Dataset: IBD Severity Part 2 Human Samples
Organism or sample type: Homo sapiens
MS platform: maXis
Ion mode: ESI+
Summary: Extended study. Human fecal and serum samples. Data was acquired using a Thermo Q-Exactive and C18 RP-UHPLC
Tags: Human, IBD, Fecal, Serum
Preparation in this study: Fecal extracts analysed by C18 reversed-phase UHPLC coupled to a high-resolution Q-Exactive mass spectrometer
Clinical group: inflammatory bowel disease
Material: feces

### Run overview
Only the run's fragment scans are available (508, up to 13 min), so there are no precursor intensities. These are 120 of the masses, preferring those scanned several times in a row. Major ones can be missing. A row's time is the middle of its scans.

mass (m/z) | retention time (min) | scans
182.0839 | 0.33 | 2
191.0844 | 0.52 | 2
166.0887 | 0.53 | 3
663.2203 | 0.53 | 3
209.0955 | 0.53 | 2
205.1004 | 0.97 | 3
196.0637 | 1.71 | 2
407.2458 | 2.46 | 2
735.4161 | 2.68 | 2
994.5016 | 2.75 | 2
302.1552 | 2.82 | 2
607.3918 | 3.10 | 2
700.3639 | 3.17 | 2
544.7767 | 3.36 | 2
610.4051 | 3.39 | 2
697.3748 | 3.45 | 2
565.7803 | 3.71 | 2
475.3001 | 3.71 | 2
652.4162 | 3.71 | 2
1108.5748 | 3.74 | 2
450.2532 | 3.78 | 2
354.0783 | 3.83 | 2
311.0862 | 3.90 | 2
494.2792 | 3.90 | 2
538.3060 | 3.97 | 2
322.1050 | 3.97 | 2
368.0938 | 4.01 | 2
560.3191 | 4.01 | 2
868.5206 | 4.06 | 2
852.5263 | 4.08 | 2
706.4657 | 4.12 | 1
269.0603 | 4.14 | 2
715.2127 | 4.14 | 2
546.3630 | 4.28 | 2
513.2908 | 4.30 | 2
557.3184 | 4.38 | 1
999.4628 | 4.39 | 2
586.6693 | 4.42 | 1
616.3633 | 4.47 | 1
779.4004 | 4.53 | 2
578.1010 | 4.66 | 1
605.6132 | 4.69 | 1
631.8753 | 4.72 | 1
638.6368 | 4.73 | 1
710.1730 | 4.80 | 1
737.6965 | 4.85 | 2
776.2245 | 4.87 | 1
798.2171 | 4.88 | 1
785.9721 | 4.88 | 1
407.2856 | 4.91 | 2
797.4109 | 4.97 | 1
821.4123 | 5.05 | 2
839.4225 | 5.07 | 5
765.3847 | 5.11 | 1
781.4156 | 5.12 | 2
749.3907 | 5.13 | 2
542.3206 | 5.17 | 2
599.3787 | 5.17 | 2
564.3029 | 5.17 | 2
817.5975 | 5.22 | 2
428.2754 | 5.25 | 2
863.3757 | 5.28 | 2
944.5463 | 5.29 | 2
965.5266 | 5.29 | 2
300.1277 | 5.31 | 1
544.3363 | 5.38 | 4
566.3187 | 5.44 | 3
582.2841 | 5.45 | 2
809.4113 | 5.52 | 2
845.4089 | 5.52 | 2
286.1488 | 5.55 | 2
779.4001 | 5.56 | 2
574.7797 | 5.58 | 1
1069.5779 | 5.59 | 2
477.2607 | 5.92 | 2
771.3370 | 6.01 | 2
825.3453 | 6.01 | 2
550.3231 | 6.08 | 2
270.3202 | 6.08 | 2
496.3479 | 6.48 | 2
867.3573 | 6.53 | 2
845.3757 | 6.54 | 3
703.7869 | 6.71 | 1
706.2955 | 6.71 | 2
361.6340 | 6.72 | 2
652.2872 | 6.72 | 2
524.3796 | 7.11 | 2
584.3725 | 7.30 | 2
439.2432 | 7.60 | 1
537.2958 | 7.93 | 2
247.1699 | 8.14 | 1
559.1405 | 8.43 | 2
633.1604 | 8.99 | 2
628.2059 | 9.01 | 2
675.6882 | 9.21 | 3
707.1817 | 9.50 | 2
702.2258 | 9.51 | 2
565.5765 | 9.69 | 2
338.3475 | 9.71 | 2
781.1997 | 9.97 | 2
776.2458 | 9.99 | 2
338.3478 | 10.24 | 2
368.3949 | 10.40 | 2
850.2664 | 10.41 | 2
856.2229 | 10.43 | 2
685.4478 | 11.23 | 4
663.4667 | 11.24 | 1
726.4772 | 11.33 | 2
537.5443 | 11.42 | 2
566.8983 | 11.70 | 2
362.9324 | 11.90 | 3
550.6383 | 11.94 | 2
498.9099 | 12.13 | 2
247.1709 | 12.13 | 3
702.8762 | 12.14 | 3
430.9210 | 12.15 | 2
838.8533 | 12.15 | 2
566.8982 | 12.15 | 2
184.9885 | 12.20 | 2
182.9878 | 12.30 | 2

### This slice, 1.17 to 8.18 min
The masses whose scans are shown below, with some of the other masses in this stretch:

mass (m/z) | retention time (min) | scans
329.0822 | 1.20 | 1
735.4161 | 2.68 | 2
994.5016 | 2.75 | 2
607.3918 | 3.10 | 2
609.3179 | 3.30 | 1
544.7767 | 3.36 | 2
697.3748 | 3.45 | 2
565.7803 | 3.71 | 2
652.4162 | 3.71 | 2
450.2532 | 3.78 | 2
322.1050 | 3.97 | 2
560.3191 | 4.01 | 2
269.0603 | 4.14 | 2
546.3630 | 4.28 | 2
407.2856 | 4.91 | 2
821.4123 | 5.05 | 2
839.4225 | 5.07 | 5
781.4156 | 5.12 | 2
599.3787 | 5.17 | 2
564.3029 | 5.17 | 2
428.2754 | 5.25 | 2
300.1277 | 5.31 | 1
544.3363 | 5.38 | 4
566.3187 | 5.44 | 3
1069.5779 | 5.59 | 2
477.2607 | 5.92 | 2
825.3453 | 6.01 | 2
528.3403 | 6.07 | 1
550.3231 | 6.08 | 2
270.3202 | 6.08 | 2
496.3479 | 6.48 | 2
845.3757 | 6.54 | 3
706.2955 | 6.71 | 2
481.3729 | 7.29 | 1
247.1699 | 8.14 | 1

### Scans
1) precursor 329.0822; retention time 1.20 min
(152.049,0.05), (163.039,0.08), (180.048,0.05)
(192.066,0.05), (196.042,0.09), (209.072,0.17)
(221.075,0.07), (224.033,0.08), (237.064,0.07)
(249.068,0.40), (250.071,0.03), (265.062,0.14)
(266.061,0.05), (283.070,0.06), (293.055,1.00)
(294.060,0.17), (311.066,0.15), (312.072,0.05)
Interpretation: Tentative composition C16H13N2O6+. This scan alone may not settle the call. Confidence 0.68.
Assigned peaks: 152.049: C11H6N+ (C5H7NO6 lost); 163.039: C9H7O3+ (C7H6N2O3 lost); 192.066: C10H10NO3+ (C6H3NO3 lost); 209.072: C13H9N2O+ (C3H4O5 lost); 237.064: C14H9N2O2+ (C2H4O4 lost); 265.062: C15H9N2O3+ (CH2O2 + H2O lost); 283.070: C15H11N2O4+ (CH2O2 lost); 293.055: C16H9N2O4+ (2 H2O lost); 311.066: C16H11N2O5+ (H2O lost)

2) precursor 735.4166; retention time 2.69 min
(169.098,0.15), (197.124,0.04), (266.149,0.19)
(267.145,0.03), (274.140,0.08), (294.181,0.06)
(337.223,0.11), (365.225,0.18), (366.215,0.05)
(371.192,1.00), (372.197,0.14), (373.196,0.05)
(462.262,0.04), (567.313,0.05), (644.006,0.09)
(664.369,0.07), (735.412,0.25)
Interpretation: Likely formula C34H54N8O10 ([M+H]+, ion C34H55N8O10+). Confidence 0.77.
Possible structures for C34H54N8O10 [M+H]+ (probability): CC(N)C(=O)N1CCCC1C(=O)N1CCCC1C(=O)NC(C(=O)N1CCCC1C(=O)N1CCCC1C(=O)NC(C)C(=O)NC(CO)C(=O)O)C(C)C (in silico), p=14%; not listed, p=86%
Assigned peaks: 169.098: C8H13N2O2+; 266.149: C13H20N3O3+

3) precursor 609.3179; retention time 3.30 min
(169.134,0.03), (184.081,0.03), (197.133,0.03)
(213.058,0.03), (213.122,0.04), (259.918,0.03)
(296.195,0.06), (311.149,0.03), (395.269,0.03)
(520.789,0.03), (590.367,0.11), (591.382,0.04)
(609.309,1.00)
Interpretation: Tentative composition C26H50NaO14+. Another ion of the same compound would help confirm this.

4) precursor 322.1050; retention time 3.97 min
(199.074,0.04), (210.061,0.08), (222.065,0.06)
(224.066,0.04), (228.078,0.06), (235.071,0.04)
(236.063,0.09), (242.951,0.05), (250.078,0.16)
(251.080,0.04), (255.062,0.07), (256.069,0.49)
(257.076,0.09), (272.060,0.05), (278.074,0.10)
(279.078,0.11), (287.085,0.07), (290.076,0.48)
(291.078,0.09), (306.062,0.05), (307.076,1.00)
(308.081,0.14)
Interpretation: Likely formula C15H13F2N3O3 ([M+H]+, ion C15H14F2N3O3+). This scan alone may not settle the call. Confidence 0.84.
Assigned peaks: 272.060: C14H8F2N3O+; 278.074: C13H10F2N3O2+ (C2H4O lost)

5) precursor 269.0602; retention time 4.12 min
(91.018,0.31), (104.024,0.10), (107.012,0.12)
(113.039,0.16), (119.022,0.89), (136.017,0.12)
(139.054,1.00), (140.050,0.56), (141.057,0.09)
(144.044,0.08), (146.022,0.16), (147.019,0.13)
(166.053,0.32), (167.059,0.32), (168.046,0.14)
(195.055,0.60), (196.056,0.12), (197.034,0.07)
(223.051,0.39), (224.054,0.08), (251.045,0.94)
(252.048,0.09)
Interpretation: Reads as calcium adduct ion (CaC13H13N2O2+). Confidence 0.59.

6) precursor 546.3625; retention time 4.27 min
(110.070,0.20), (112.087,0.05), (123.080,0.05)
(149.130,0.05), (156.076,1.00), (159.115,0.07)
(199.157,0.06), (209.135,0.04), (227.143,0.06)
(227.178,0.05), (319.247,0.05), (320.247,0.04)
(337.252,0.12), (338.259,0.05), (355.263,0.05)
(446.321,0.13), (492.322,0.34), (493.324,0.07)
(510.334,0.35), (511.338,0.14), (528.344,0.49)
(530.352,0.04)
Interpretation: [M+H]+ of C30H47N3O6; best candidate, uncertain: His-CA, CC(CCC(=O)NC(Cc1cnc[nH]1)C(=O)O)C1CCC2C3C(O)CC4CC(O)CCC4(C)C3CC(O)C12C. Confidence 0.51.
Possible structures for C30H47N3O6 [M+H]+ (probability): His-CA, CC(CCC(=O)NC(Cc1cnc[nH]1)C(=O)O)C1CCC2C3C(O)CC4CC(O)CCC4(C)C3CC(O)C12C, p=51%; not listed, p=49%
Assigned peaks: 110.070: C5H8N3+; 112.087: C5H10N3+; 123.080: C8H11O+; 149.130: C11H17+; 156.076: C6H10N3O2+; 159.115: C12H15+; 227.143: C16H19O+; 227.178: C17H23+; 319.247: C17H35O5+; 337.252: C24H33O+; 338.259: C22H32N3+; 355.263: C24H35O2+ (C6H13N3O4 lost); 492.322: C30H42N3O3+ (3 H2O lost); 510.334: C30H44N3O4+ (2 H2O lost); 528.344: C30H46N3O5+ (H2O lost)

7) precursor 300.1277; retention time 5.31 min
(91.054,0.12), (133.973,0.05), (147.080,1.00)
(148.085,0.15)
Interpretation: Tentative composition C17H18NO4+. This scan alone may not settle the call. Confidence 0.68.
Assigned peaks: 91.054: C7H7+; 147.080: C10H11O+ (C7H7NO3 lost)

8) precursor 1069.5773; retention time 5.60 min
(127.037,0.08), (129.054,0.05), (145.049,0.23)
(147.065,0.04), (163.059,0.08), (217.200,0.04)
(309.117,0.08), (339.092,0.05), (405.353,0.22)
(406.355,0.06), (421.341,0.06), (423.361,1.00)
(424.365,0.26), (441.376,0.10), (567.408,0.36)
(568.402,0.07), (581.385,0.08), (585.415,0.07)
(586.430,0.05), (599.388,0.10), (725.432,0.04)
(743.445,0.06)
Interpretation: Tentatively Soyasaponin bg, CC1=C(O)C(=O)CC(OC2CC(C)(C)CC3C4=CCC5C6(C)CCC(OC7OC(C(=O)O)C(O)C(O)C7OC7OC(CO)C(O)C(O)C7OC7OC(C)C(O)C(O)C7O)C(C)(CO)C6CCC5(C)C4(C)CCC23C)O1 or a related isomer (C54H84O21, [M+H]+). Confidence 0.69.
Assigned peaks: 127.037: C6H7O3+; 129.054: C6H9O3+; 145.049: C6H9O4+; 147.065: C6H11O4+; 163.059: C6H11O5+; 309.117: C12H21O9+; 339.092: C12H19O11+; 421.341: C30H45O+; 423.361: C30H47O+; 599.388: C36H55O7+; 725.432: C35H65O15+; 743.445: C35H67O16+

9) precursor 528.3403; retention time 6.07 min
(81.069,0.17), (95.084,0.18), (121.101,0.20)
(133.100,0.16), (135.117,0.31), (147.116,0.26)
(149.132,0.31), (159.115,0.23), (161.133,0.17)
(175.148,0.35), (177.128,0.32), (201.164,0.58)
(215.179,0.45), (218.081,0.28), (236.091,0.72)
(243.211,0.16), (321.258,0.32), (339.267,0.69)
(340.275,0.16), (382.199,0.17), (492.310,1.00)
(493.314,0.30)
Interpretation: Tentatively CC(CCC(=O)Nc1ccc(O)c(C(=O)O)c1)C1CCC2C3C(O)CC4CC(O)CCC4(C)C3CCC12C or a related isomer (C31H45NO6, [M+H]+). Confidence 0.51.
Possible structures for C31H45NO6 [M+H]+ (probability): CC(CCC(=O)Nc1ccc(O)c(C(=O)O)c1)C1CCC2C3C(O)CC4CC(O)CCC4(C)C3CCC12C, p=38%; not listed, p=62%
Assigned peaks: 81.069: C6H9+; 95.084: C7H11+; 121.101: C9H13+; 133.100: C10H13+; 135.117: C10H15+; 147.116: C11H15+; 149.132: C11H17+; 159.115: C12H15+; 161.133: C12H17+; 175.148: C13H19+; 177.128: C12H17O+; 201.164: C15H21+; 215.179: C16H23+; 218.081: C12H12NO3+; 236.091: C12H14NO4+; 243.211: C18H27+; 321.258: C24H33+; 339.267: C24H35O+ (C7H11NO5 lost); 382.199: C23H28NO4+ (C8H18O2 lost); 492.310: C31H42NO4+ (2 H2O lost)

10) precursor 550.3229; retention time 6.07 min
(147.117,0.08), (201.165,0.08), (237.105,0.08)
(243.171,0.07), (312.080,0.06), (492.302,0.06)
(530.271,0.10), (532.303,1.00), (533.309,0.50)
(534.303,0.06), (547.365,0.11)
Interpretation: Elutes with scan 9, and together they fit one molecule, C31H45NO6, as [M+H]+ there and [M+Na]+ here. That would make the ion C31H45NNaO6+.
Possible structures for C31H45NO6 [M+Na]+ (probability): CC(CCC(=O)Nc1ccc(O)c(C(=O)O)c1)C1CCC2C3CCC4CC(O)CCC4(C)C3CC(O)C12C (in silico), p=9%; CC(CCC(=O)Nc1ccc(O)c(C(=O)O)c1)C1CCC2C3C(O)CC4CC(O)CCC4(C)C3CCC12C, p=3%; not listed, p=88%
Assigned peaks: 147.117: C11H15+; 201.165: C15H21+; 312.080: C15H15NNaO5+; 532.303: C31H43NNaO5+ (H2O lost)

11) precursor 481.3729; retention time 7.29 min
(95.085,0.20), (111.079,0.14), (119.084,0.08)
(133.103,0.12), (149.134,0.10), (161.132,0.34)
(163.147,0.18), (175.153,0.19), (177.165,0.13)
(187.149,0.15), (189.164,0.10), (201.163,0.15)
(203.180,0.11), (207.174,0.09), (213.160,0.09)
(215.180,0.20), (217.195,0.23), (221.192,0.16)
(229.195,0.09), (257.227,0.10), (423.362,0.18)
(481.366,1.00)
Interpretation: Tentative composition C30H50NaO3+. This scan alone may not settle the call. Confidence 0.76.
Assigned peaks: 161.132: C12H17+; 187.149: C14H19+; 189.164: C14H21+; 201.163: C15H21+; 203.180: C15H23+; 207.174: C14H23O+; 215.180: C16H23+; 217.195: C16H25+; 229.195: C17H25+; 257.227: C19H29+; 481.366: precursor

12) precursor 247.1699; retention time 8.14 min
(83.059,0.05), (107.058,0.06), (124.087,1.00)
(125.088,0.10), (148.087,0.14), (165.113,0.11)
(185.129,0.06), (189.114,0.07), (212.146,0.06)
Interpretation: Tentative composition C12H19N6+. Confidence 0.74.
Assigned peaks: 83.059: C4H7N2+ (C8H12N4 lost); 124.087: C6H10N3+ (C6H9N3 lost); 148.087: C8H10N3+ (C4H9N3 lost); 165.113: C8H13N4+ (C4H6N2 lost); 189.114: C10H13N4+ (C2H6N2 lost)

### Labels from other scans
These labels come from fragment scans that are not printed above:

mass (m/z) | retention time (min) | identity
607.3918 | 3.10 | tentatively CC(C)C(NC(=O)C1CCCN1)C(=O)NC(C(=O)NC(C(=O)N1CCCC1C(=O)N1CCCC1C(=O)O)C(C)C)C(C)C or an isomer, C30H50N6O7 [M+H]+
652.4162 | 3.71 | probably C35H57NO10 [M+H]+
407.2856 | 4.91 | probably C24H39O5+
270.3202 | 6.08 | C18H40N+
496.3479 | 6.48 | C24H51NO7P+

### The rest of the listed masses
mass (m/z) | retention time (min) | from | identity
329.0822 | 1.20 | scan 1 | tentatively C16H13N2O6+
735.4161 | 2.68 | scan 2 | probably C34H54N8O10 [M+H]+
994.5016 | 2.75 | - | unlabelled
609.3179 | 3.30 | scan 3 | tentatively C26H50NaO14+
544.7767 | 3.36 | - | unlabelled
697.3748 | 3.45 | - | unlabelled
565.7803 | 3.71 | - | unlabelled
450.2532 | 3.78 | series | probably a PEG-type polymer or detergent, one of a series 44.026 Da apart in neutral mass
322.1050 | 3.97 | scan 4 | probably C15H13F2N3O3 [M+H]+
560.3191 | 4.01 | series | probably a PEG-type polymer or detergent, one of a series 44.026 Da apart in neutral mass
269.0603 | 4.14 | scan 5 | probably a calcium adduct ion
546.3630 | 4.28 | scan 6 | tentatively His-CA, C30H47N3O6 [M+H]+
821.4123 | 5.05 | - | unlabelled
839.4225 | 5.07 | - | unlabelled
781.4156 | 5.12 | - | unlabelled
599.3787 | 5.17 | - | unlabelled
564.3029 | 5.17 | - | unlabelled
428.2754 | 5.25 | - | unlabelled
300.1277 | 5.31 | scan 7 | tentatively C17H18NO4+
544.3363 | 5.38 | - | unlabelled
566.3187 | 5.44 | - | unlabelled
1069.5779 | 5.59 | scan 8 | tentatively Soyasaponin bg or an isomer, C54H84O21 [M+H]+
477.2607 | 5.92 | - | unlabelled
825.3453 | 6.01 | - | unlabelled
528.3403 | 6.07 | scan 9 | tentatively CC(CCC(=O)Nc1ccc(O)c(C(=O)O)c1)C1CCC2C3C(O)CC4CC(O)CCC4(C)C3CCC12C or an isomer, C31H45NO6 [M+H]+
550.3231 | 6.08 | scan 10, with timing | probably [M+Na]+ of the molecule that gives 528.3403 (C31H45NO6)
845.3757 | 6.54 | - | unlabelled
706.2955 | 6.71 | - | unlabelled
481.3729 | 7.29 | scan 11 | tentatively C30H50NaO3+
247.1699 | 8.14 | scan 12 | tentatively C12H19N6+

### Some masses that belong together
- At 6.07 min, 2 masses probably come from one molecule, tentatively CC(CCC(=O)Nc1ccc(O)c(C(=O)O)c1)C1CCC2C3C(O)CC4CC(O)CCC4(C)C3CCC12C or an isomer (C31H45NO6): 528.3403 [M+H]+ and 550.3231 [M+Na]+.